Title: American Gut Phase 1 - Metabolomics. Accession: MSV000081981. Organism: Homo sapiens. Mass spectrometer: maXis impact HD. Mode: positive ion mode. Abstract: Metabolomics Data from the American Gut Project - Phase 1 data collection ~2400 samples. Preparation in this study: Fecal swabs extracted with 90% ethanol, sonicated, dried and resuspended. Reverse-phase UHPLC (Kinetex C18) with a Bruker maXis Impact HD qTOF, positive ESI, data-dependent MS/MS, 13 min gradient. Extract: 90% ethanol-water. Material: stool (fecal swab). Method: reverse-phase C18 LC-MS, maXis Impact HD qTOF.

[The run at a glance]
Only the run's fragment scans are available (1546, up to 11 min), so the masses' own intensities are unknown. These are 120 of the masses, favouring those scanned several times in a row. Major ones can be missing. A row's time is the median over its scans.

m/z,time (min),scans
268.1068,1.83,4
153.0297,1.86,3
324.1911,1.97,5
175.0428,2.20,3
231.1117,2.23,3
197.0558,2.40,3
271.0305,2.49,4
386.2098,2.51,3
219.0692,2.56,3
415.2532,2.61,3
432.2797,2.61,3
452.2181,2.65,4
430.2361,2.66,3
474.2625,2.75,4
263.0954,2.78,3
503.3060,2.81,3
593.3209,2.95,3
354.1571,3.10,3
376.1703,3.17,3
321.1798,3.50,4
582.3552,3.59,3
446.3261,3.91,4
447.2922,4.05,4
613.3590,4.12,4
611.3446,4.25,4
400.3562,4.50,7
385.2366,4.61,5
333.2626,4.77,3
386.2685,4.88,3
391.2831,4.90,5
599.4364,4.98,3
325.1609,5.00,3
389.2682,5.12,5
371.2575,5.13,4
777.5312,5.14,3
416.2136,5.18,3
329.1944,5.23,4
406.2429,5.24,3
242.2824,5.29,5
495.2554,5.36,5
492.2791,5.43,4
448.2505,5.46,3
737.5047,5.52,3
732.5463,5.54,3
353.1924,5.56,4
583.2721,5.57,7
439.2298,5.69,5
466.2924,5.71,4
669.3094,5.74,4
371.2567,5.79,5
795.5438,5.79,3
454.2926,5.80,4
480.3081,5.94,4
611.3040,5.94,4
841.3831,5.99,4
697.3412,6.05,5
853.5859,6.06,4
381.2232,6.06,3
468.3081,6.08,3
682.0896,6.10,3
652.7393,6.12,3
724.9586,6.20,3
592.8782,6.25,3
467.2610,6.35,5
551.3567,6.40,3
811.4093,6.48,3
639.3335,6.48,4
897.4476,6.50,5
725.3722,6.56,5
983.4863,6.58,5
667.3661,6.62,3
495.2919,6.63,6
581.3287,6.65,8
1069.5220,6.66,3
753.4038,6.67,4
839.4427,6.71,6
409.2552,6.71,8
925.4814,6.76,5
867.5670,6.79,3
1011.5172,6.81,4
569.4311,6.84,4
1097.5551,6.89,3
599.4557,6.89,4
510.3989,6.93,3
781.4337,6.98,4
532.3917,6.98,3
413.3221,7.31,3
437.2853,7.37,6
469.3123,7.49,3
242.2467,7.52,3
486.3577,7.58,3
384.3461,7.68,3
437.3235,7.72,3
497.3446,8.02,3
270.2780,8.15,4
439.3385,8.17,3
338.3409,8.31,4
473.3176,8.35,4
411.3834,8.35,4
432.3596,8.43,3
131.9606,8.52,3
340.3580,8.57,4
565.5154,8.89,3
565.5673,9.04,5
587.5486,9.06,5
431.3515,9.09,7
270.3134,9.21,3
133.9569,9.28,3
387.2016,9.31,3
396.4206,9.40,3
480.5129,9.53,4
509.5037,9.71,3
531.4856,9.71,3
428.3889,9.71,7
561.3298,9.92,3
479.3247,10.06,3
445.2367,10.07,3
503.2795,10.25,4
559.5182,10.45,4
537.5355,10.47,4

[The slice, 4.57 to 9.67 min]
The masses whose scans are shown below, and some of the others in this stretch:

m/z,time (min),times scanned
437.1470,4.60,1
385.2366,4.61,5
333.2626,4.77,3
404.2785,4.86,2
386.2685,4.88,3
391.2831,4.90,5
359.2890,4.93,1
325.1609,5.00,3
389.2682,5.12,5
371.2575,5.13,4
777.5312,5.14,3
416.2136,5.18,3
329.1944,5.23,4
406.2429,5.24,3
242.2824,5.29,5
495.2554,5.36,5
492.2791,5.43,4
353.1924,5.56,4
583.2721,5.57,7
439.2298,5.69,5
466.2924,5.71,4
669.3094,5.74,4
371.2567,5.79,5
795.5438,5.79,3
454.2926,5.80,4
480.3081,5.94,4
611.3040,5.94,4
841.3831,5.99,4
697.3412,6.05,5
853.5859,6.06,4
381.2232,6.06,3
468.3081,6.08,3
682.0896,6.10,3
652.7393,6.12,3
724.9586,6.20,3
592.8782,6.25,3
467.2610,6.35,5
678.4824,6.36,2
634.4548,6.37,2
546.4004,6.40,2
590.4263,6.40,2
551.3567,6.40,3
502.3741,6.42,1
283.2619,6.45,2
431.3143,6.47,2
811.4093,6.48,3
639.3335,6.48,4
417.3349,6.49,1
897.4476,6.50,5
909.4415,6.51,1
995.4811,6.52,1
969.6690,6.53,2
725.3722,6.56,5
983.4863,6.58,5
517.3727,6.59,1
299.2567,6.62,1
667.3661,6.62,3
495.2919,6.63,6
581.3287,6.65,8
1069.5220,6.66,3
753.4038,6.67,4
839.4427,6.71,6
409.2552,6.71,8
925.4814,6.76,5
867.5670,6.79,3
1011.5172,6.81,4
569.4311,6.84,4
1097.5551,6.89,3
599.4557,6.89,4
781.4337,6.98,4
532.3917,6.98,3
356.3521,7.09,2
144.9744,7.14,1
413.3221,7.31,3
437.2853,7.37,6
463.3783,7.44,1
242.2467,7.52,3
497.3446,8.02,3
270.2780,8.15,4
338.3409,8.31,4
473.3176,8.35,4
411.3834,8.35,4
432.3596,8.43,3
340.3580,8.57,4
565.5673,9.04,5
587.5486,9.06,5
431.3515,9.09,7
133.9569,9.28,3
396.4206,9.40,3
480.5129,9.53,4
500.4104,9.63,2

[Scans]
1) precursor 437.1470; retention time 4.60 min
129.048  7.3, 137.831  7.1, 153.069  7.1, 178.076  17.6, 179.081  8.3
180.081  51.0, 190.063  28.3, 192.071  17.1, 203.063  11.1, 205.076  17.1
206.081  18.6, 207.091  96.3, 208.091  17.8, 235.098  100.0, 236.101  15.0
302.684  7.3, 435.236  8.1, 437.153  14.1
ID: [M+H]+ of C22H21ClN6O2. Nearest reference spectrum Losartan carboxylic acid, c1cccc(-c2ccc(Cn3c(CCCC)nc(Cl)c3C(=O)O)cc2)c1-c1nn[nH]n1; the fit is partial, so an isomer is as likely. Belongs to Benzenoids > Benzene and substituted derivatives.
Annotated peaks:
- 153.069: C12H9+
- 180.081: C13H10N+
- 190.063: C8H13ClNO2+
- 192.071: C12H13Cl+•
- 203.063: C13H12Cl+
- 205.076: C14H9N2+
- 207.091: C14H11N2+
- 437.153: C22H22ClN6O2+ precursor

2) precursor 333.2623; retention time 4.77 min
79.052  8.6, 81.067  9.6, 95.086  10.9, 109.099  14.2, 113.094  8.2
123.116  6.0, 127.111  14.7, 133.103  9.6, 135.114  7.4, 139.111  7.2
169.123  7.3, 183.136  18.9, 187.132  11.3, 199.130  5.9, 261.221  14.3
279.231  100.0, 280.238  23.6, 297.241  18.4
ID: Likely formula C18H36O5 ([M+H]+, ion C18H37O5+). Likely class: Fatty Acyls.
Annotated peaks:
- 95.086: C7H11+
- 123.116: C9H15+
- 127.111: C8H15O+
- 139.111: C9H15O+
- 169.123: C10H17O2+
- 187.132: C10H19O3+
- 261.221: C18H29O+
- 279.231: C18H31O2+ loss of 3 H2O
- 297.241: C18H33O3+ loss of 2 H2O
Possible structures for C18H36O5 [M+H]+ (probability):
- 10,11,12-trihydroxyoctadecanoic acid, CCCCCCC(O)C(O)C(O)CCCCCCCCC(=O)O: 0.09
- 9,11,12-trihydroxyoctadecanoic acid, CCCCCCC(O)C(O)CC(O)CCCCCCCC(=O)O: 0.04
- 9,10,12-trihydroxyoctadecanoic acid, CCCCCCC(O)CC(O)C(O)CCCCCCCC(=O)O: 0.04
- Isophloionolic acid, O=C(O)CCCCCCCC(O)C(O)CCCCCCCCO: 0.03
- not listed: 0.80

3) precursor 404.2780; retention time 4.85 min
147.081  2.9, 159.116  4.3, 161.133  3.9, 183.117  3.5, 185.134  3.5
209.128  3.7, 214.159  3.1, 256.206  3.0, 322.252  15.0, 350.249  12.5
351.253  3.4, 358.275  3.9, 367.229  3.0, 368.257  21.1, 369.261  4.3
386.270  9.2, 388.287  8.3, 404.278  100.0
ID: The ion is C24H38NO4+.
Annotated peaks:
- 147.081: C10H11O+
- 159.116: C12H15+
- 183.117: C14H15+
- 214.159: C15H20N+
- 256.206: C18H26N+
- 322.252: C23H32N+
- 350.249: C24H32NO+ loss of 3 H2O
- 358.275: C23H36NO2+ loss of CH2O2
- 368.257: C24H34NO2+ loss of 2 H2O
- 386.270: C24H36NO3+ loss of H2O
- 404.278: C24H38NO4+ precursor

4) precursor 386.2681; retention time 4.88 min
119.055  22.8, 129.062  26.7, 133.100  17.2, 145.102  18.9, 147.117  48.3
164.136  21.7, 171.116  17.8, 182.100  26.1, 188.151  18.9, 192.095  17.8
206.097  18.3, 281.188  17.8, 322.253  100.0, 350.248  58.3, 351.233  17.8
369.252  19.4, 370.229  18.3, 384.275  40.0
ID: Best ion formula, uncertain: C24H36NO3+.

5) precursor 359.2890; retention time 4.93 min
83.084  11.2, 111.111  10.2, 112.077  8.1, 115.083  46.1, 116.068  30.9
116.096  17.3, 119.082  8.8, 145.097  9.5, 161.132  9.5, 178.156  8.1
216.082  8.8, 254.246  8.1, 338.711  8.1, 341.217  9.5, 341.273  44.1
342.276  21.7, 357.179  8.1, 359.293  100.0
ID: By mass alone: 145.097 C6H13N2O2+. Formula: undetermined. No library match.

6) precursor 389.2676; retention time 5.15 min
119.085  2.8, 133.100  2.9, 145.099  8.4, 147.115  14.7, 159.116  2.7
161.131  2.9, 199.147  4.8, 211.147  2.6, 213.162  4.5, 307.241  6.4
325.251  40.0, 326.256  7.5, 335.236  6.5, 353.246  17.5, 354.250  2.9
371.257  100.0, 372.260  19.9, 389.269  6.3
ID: The ion is C24H37O4+. Likely class: Steroids and steroid derivatives.
Annotated peaks:
- 199.147: C15H19+
- 307.241: C23H31+
- 325.251: C23H33O+ loss of CH2O2 + H2O
- 335.236: C24H31O+ loss of 3 H2O
- 353.246: C24H33O2+ loss of 2 H2O
- 371.257: C24H35O3+ loss of H2O
- 389.269: C24H37O4+ precursor

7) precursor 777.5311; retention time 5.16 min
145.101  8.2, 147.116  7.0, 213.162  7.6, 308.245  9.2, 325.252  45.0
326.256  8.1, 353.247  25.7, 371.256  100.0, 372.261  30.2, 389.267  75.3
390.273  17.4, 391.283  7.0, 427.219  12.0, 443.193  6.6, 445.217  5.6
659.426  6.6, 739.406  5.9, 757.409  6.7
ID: The ion is C48H73O8+. Likely class: Steroids and steroid derivatives.
Annotated peaks:
- 145.101: C11H13+
- 147.116: C11H15+
- 213.162: C16H21+
- 325.252: C23H33O+
- 353.247: C24H33O2+
- 371.256: C24H35O3+
- 389.267: C24H37O4+
- 391.283: C24H39O4+
- 659.426: C42H59O6+

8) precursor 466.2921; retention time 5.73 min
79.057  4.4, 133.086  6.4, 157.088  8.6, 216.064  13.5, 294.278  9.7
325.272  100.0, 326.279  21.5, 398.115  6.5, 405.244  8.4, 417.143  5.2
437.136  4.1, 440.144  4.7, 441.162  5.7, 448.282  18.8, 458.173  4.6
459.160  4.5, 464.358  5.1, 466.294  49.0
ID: LPE 17:1, C22H44NO7P, [M+H]+; lysophosphatidylethanolamine by its class-specific fragments.
Annotated peaks:
- 133.086: C6H13O3+
- 294.278: C19H36NO+
- 325.272: C20H37O3+
- 448.282: C22H43NO6P+ loss of H2O
- 466.294: C22H45NO7P+ precursor

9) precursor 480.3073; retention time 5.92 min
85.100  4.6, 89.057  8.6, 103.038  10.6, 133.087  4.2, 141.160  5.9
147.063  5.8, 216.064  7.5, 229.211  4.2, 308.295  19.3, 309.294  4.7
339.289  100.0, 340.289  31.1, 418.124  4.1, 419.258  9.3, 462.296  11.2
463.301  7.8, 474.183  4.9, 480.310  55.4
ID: Level 3: LPE 18:1 | C23H46NO7P | [M+H]+.
Annotated peaks:
- 85.100: C6H13+
- 103.038: C4H7O3+
- 133.087: C6H13O3+
- 308.295: C20H38NO+
- 339.289: C21H39O3+
- 462.296: C23H45NO6P+ loss of H2O
- 480.310: C23H47NO7P+ precursor

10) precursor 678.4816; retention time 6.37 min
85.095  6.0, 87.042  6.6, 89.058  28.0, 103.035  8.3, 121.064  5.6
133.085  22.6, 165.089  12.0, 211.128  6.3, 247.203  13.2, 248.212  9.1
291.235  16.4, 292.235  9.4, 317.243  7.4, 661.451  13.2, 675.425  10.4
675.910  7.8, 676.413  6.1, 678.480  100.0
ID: Best ion formula, uncertain: C35H68NO11+. A better scan would help confirm this.

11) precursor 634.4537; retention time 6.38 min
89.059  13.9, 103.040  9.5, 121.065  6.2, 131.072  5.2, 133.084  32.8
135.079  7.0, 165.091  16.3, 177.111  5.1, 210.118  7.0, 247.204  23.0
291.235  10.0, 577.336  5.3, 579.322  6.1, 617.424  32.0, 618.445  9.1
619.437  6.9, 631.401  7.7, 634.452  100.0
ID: The ion is C33H64NO10+.

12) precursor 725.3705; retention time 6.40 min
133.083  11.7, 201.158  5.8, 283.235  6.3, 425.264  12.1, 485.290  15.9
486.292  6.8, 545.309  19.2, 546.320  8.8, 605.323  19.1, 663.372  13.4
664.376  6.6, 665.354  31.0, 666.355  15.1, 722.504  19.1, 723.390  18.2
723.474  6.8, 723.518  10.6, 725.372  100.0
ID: Best ion formula, uncertain: C35H58NaO14+. A better scan would help confirm this.

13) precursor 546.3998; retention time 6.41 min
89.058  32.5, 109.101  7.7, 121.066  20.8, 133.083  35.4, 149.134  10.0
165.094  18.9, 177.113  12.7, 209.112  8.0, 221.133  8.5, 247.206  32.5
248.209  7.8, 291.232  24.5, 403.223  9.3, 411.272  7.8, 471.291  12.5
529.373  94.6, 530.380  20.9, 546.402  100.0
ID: Likely formula C29H52O8 ([M+NH4]+, ion C29H56NO8+).
Annotated peaks:
- 109.101: C8H13+
- 121.066: C8H9O+
- 221.133: C17H17+
- 247.206: C17H27O+
- 291.232: C19H31O2+
- 529.373: C29H53O8+ loss of NH3
- 546.402: C29H56NO8+ precursor
Possible structures for C29H52O8 [M+NH4]+ (probability):
- CCCCCCC(C)(C)c1ccc(OCCOCCOCCOCCOCCOCCOCCO)cc1: 0.21
- CCCCCCCCCc1ccc(OCCOCCOCCOCCOCCOCCOCCO)cc1: 0.12
- not listed: 0.67

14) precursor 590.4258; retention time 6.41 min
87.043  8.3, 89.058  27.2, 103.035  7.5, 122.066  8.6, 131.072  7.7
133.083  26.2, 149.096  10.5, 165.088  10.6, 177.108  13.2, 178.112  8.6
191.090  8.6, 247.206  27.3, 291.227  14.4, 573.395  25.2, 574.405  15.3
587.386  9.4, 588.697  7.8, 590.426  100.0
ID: The ion is C31H60NO9+.

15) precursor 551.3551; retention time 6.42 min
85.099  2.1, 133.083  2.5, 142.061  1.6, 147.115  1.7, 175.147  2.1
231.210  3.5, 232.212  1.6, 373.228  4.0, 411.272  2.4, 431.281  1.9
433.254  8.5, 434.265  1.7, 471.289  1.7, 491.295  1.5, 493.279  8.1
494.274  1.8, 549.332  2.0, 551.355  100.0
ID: Elutes with scan 13, and the two masses fit one molecule, C29H52O8, as [M+NH4]+ there and [M+Na]+ here. From this scan alone: Best ion formula, uncertain: C31H51O8+. A better scan would help confirm this.

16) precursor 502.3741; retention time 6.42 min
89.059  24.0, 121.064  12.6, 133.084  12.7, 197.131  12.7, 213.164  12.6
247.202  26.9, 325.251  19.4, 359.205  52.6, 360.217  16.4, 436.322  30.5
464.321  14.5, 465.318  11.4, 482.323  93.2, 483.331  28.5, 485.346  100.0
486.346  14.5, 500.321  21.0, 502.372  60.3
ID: The ion is C27H52NO7+. A better scan would help confirm this.

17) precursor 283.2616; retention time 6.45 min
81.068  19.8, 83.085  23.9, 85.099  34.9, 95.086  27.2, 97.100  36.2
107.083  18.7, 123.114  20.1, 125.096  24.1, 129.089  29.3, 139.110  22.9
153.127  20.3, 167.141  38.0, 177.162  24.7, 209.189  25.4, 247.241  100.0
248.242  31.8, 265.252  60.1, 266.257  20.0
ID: The ion is C18H35O2+. A better scan would help confirm this.

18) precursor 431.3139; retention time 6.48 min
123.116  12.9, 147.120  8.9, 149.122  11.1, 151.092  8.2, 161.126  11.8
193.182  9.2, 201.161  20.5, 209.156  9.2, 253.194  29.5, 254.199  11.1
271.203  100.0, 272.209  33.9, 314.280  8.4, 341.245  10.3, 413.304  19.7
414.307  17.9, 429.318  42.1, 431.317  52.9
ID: The ion is C27H43O4+. A better scan would help confirm this. Some main peaks are unassigned, so the spectrum may be mixed.

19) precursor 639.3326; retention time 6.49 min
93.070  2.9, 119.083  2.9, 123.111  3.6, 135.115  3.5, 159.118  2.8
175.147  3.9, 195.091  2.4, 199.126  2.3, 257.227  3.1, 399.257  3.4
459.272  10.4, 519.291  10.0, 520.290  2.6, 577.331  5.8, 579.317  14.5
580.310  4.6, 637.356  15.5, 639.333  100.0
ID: Best ion formula, uncertain: C31H52NaO12+. A better scan would help confirm this.
Annotated peaks:
- 93.070: C7H9+
- 175.147: C13H19+
- 257.227: C19H29+
- 399.257: C18H39O9+
- 459.272: C25H40NaO6+
- 577.331: C30H50NaO9+ loss of CH2O3
- 579.317: C31H47O10+
- 639.333: C31H52NaO12+ precursor

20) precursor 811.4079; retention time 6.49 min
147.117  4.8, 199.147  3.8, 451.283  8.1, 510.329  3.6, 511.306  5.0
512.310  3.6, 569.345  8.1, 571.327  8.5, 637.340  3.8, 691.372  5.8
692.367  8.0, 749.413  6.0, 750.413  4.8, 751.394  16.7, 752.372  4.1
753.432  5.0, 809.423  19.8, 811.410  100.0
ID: Best ion formula, uncertain: C41H63O16+. A better scan would help confirm this.

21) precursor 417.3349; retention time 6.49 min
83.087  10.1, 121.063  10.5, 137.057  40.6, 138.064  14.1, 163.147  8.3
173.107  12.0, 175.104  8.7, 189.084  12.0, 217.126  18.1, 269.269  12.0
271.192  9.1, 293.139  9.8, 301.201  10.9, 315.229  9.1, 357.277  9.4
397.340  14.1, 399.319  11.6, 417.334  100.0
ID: Best ion formula, uncertain: C27H45O3+. A better scan would help confirm this. Some main peaks are unassigned, so the spectrum may be mixed.

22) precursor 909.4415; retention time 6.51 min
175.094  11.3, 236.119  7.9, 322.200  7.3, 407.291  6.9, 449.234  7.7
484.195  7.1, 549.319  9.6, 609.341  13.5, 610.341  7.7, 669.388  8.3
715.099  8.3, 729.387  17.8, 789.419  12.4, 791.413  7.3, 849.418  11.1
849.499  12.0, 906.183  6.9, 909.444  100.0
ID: Best ion formula, uncertain: C44H70NaO18+. A better scan would help confirm this.

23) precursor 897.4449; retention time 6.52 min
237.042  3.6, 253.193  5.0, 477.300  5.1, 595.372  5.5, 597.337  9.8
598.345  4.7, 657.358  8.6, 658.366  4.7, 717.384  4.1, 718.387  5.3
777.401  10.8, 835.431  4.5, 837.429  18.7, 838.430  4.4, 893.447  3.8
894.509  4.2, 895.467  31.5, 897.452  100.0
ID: Precursor loses C6H12O6 to 717.384. Formula: undetermined. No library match.

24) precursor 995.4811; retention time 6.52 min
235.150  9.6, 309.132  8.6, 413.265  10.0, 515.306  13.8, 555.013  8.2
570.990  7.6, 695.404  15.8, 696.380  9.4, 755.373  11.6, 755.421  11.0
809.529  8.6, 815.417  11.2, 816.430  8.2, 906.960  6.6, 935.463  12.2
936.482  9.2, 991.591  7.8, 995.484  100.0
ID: Best ion formula, uncertain: C48H76NaO20+. A better scan would help confirm this.
Annotated peaks:
- 515.306: C23H47O12+
- 695.404: C30H63O17+
- 815.417: C42H64NaO14+
- 995.484: C48H76NaO20+ precursor

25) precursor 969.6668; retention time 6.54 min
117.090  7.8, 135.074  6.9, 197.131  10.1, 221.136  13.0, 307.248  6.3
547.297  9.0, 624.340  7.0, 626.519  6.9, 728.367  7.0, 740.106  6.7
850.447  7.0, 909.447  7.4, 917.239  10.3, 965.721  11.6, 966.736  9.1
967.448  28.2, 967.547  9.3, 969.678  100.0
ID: Formula: undetermined. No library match.

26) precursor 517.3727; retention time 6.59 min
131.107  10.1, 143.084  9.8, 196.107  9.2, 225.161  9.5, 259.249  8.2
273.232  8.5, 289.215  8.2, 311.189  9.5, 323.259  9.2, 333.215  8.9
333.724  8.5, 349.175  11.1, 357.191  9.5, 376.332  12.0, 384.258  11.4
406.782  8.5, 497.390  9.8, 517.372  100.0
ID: Best ion formula, uncertain: C26H54NaO8+. This ion alone may not settle the call.

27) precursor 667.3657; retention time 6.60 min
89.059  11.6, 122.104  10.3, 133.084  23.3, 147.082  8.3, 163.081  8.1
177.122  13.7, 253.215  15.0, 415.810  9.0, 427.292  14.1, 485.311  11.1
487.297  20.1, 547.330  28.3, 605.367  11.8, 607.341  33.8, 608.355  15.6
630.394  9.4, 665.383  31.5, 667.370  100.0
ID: Precursor loses C2H4O2 to 607.341. By mass alone: 89.059 C4H9O2+. Commonly read as 89.059 (polyethylene glycol unit), though other structures fit. Formula: undetermined. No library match.

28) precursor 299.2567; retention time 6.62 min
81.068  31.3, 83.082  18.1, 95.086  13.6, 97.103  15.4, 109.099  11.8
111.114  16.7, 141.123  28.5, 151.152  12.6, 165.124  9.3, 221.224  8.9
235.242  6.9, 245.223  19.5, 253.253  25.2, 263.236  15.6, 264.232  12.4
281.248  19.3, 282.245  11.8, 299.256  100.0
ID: Best ion formula, uncertain: C18H35O3+.

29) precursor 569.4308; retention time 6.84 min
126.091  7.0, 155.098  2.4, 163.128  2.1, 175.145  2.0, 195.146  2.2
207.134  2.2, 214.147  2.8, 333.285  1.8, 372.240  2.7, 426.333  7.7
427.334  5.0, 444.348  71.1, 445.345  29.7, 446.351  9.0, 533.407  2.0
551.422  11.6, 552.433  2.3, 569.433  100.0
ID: The ion is best explained as C35H57N2O4+.
Annotated peaks:
- 126.091: C7H12NO+
- 427.334: C32H43+
- 444.348: C28H46NO3+
- 445.345: C32H45O+
- 551.422: C35H55N2O3+ loss of H2O
- 569.433: C35H57N2O4+ precursor

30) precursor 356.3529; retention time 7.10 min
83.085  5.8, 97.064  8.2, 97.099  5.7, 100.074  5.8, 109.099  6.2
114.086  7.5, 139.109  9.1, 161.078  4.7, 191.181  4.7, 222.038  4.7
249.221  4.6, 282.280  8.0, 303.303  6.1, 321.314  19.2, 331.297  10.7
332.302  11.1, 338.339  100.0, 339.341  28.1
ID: The ion is C22H46NO2+.
Annotated peaks:
- 83.085: C6H11+
- 282.280: C18H36NO+ loss of C4H10O
- 303.303: C22H39+ loss of 2 H2O + NH3
- 321.314: C22H41O+ loss of H2O + NH3
- 338.339: C22H44NO+ loss of H2O

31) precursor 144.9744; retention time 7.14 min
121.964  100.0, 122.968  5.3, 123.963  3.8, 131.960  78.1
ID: Reads as inorganic or metal-containing ion.

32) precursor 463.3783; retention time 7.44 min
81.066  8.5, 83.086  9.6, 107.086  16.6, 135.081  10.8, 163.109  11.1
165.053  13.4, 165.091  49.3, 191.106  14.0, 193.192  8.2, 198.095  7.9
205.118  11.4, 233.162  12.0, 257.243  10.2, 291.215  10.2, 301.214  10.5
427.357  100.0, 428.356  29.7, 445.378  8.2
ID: The ion is C29H51O4+.
Annotated peaks:
- 83.086: C6H11+
- 135.081: C9H11O+
- 165.091: C10H13O2+
- 191.106: C12H15O2+
- 427.357: C29H47O2+ loss of 2 H2O
Possible structures for C29H50O4 [M+H]+ (probability):
- CC(C)C(C)C(C)CC(C)(O)C1=CCC2C3CC(O)C4(O)CC(O)CCC4(C)C3CCC12C: 0.06
- CC1=C(C)C(=O)C(CCC(C)(O)CCCC(C)CCCC(C)CCCC(C)CO)=C(C)C1=O: 0.06
- not listed: 0.88

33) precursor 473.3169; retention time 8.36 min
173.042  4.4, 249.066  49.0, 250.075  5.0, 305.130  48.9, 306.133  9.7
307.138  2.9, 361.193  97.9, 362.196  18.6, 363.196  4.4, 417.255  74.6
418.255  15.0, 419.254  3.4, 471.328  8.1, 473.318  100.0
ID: Likely formula C29H45O3P ([M+H]+, ion C29H46O3P+). Likely class: Benzene and substituted derivatives.
Annotated peaks:
- 249.066: C13H14O3P+
- 305.130: C17H22O3P+
- 361.193: C21H30O3P+
- 417.255: C25H38O3P+ loss of C4H8
- 473.318: C29H46O3P+ precursor
Possible structures for C29H45O3P [M+H]+ (probability):
- CC(C)(C)c1ccc(OP(C)(=O)Oc2ccc(C(C)(C)C)cc2C(C)(C)C)c(C(C)(C)C)c1: 0.25
- bis(2,4-ditert-butylphenyl) methyl phosphite, COP(Oc1ccc(C(C)(C)C)cc1C(C)(C)C)Oc1ccc(C(C)(C)C)cc1C(C)(C)C: 0.14
- Cc1cc(C(C)(C)C)c(OP(O)Oc2ccc(C(C)(C)C)cc2C(C)(C)C)c(C(C)(C)C)c1: 0.11
- not listed: 0.50

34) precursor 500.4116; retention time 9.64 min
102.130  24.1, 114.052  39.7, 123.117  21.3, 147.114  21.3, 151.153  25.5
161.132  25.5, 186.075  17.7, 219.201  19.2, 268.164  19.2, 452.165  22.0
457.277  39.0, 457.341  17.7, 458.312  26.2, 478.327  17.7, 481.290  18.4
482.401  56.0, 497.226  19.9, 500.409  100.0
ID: Precursor loses H2O to 482.401. By mass alone: 161.132 C12H17+, 123.117 C9H15+. Formula: undetermined. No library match.

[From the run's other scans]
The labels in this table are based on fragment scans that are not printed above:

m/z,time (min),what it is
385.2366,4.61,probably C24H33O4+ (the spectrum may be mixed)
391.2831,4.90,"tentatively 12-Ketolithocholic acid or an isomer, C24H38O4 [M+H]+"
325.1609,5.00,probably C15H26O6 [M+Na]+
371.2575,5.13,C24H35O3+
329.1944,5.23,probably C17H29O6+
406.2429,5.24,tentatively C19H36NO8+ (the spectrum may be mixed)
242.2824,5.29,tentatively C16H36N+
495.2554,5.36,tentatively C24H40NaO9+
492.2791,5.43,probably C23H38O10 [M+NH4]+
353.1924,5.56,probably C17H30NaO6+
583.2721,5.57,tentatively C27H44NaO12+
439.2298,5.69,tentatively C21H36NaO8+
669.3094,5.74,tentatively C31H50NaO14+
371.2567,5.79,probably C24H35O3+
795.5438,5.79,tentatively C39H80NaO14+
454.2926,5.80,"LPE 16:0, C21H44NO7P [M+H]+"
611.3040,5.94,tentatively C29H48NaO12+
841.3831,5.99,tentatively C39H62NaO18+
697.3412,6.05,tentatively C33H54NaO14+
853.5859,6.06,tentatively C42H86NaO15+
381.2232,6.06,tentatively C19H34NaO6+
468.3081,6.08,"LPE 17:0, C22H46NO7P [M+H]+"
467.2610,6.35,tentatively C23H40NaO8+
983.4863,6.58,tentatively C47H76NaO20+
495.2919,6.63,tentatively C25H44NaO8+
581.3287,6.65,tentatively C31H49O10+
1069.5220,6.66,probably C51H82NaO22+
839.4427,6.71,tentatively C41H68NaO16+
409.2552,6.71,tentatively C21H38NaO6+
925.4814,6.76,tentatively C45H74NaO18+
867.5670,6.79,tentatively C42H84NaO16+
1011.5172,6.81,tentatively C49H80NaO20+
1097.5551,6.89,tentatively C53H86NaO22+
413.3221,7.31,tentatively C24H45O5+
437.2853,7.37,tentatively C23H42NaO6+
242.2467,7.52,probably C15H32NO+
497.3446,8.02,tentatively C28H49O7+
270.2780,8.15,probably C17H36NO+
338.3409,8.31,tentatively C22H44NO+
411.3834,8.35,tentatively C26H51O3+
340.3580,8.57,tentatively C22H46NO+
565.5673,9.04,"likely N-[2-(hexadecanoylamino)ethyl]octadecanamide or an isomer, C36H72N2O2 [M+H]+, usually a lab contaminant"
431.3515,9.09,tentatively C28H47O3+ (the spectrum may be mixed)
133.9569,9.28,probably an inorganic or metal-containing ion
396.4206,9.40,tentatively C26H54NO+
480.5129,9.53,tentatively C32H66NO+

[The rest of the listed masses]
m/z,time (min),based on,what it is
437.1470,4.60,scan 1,"tentatively Losartan carboxylic acid or an isomer, C22H21ClN6O2 [M+H]+"
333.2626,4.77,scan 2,probably C18H36O5 [M+H]+
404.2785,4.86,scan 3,C24H38NO4+
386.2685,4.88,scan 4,tentatively C24H36NO3+
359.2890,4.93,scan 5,unassigned
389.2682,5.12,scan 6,C24H37O4+
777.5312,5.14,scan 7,C48H73O8+
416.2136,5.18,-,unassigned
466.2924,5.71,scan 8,"LPE 17:1, C22H44NO7P [M+H]+"
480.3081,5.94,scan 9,"LPE 18:1, C23H46NO7P [M+H]+"
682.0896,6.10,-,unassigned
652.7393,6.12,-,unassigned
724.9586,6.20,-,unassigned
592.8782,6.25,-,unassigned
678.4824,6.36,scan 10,"tentatively C35H68NO11+, in a PEG-type series, so probably a contaminant"
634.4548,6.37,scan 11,"probably C33H64NO10+, in a PEG-type series, so probably a contaminant"
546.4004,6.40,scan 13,"probably C29H52O8 [M+NH4]+, in a PEG-type series, so probably a contaminant"
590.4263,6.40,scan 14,"probably C31H60NO9+, in a PEG-type series, so probably a contaminant"
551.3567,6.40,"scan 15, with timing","tentatively C31H51O8+, though it may just be [M+Na]+ of the molecule that gives 546.4004 (C29H52O8)"
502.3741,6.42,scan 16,"probably C27H52NO7+, in a PEG-type series, so probably a contaminant"
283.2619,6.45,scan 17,probably C18H35O2+
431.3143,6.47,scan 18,probably C27H43O4+ (the spectrum may be mixed)
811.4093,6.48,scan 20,tentatively C41H63O16+
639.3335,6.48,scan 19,tentatively C31H52NaO12+
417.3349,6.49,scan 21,tentatively C27H45O3+ (the spectrum may be mixed)
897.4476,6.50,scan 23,unassigned
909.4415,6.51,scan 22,tentatively C44H70NaO18+
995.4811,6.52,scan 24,tentatively C48H76NaO20+
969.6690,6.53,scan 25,unassigned
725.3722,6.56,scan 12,tentatively C35H58NaO14+
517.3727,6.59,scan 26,tentatively C26H54NaO8+
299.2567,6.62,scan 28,tentatively C18H35O3+
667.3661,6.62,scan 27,unassigned
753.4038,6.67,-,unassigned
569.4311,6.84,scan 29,C35H57N2O4+
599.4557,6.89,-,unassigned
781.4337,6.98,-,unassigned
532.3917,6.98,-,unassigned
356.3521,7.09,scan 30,C22H46NO2+
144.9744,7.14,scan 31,probably an inorganic or metal-containing ion
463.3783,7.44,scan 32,C29H51O4+
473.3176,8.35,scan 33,probably C29H45O3P [M+H]+
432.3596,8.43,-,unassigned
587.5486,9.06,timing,"probably [M+Na]+ of the molecule that gives 565.5673 (likely N-[2-(hexadecanoylamino)ethyl]octadecanamide or an isomer), usually a lab contaminant"
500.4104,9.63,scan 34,unassigned

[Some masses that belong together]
- At 9.04 min, 2 masses probably come from one molecule, likely N-[2-(hexadecanoylamino)ethyl]octadecanamide or an isomer (C36H72N2O2), usually a lab contaminant: 565.5673 [M+H]+ and 587.5486 [M+Na]+.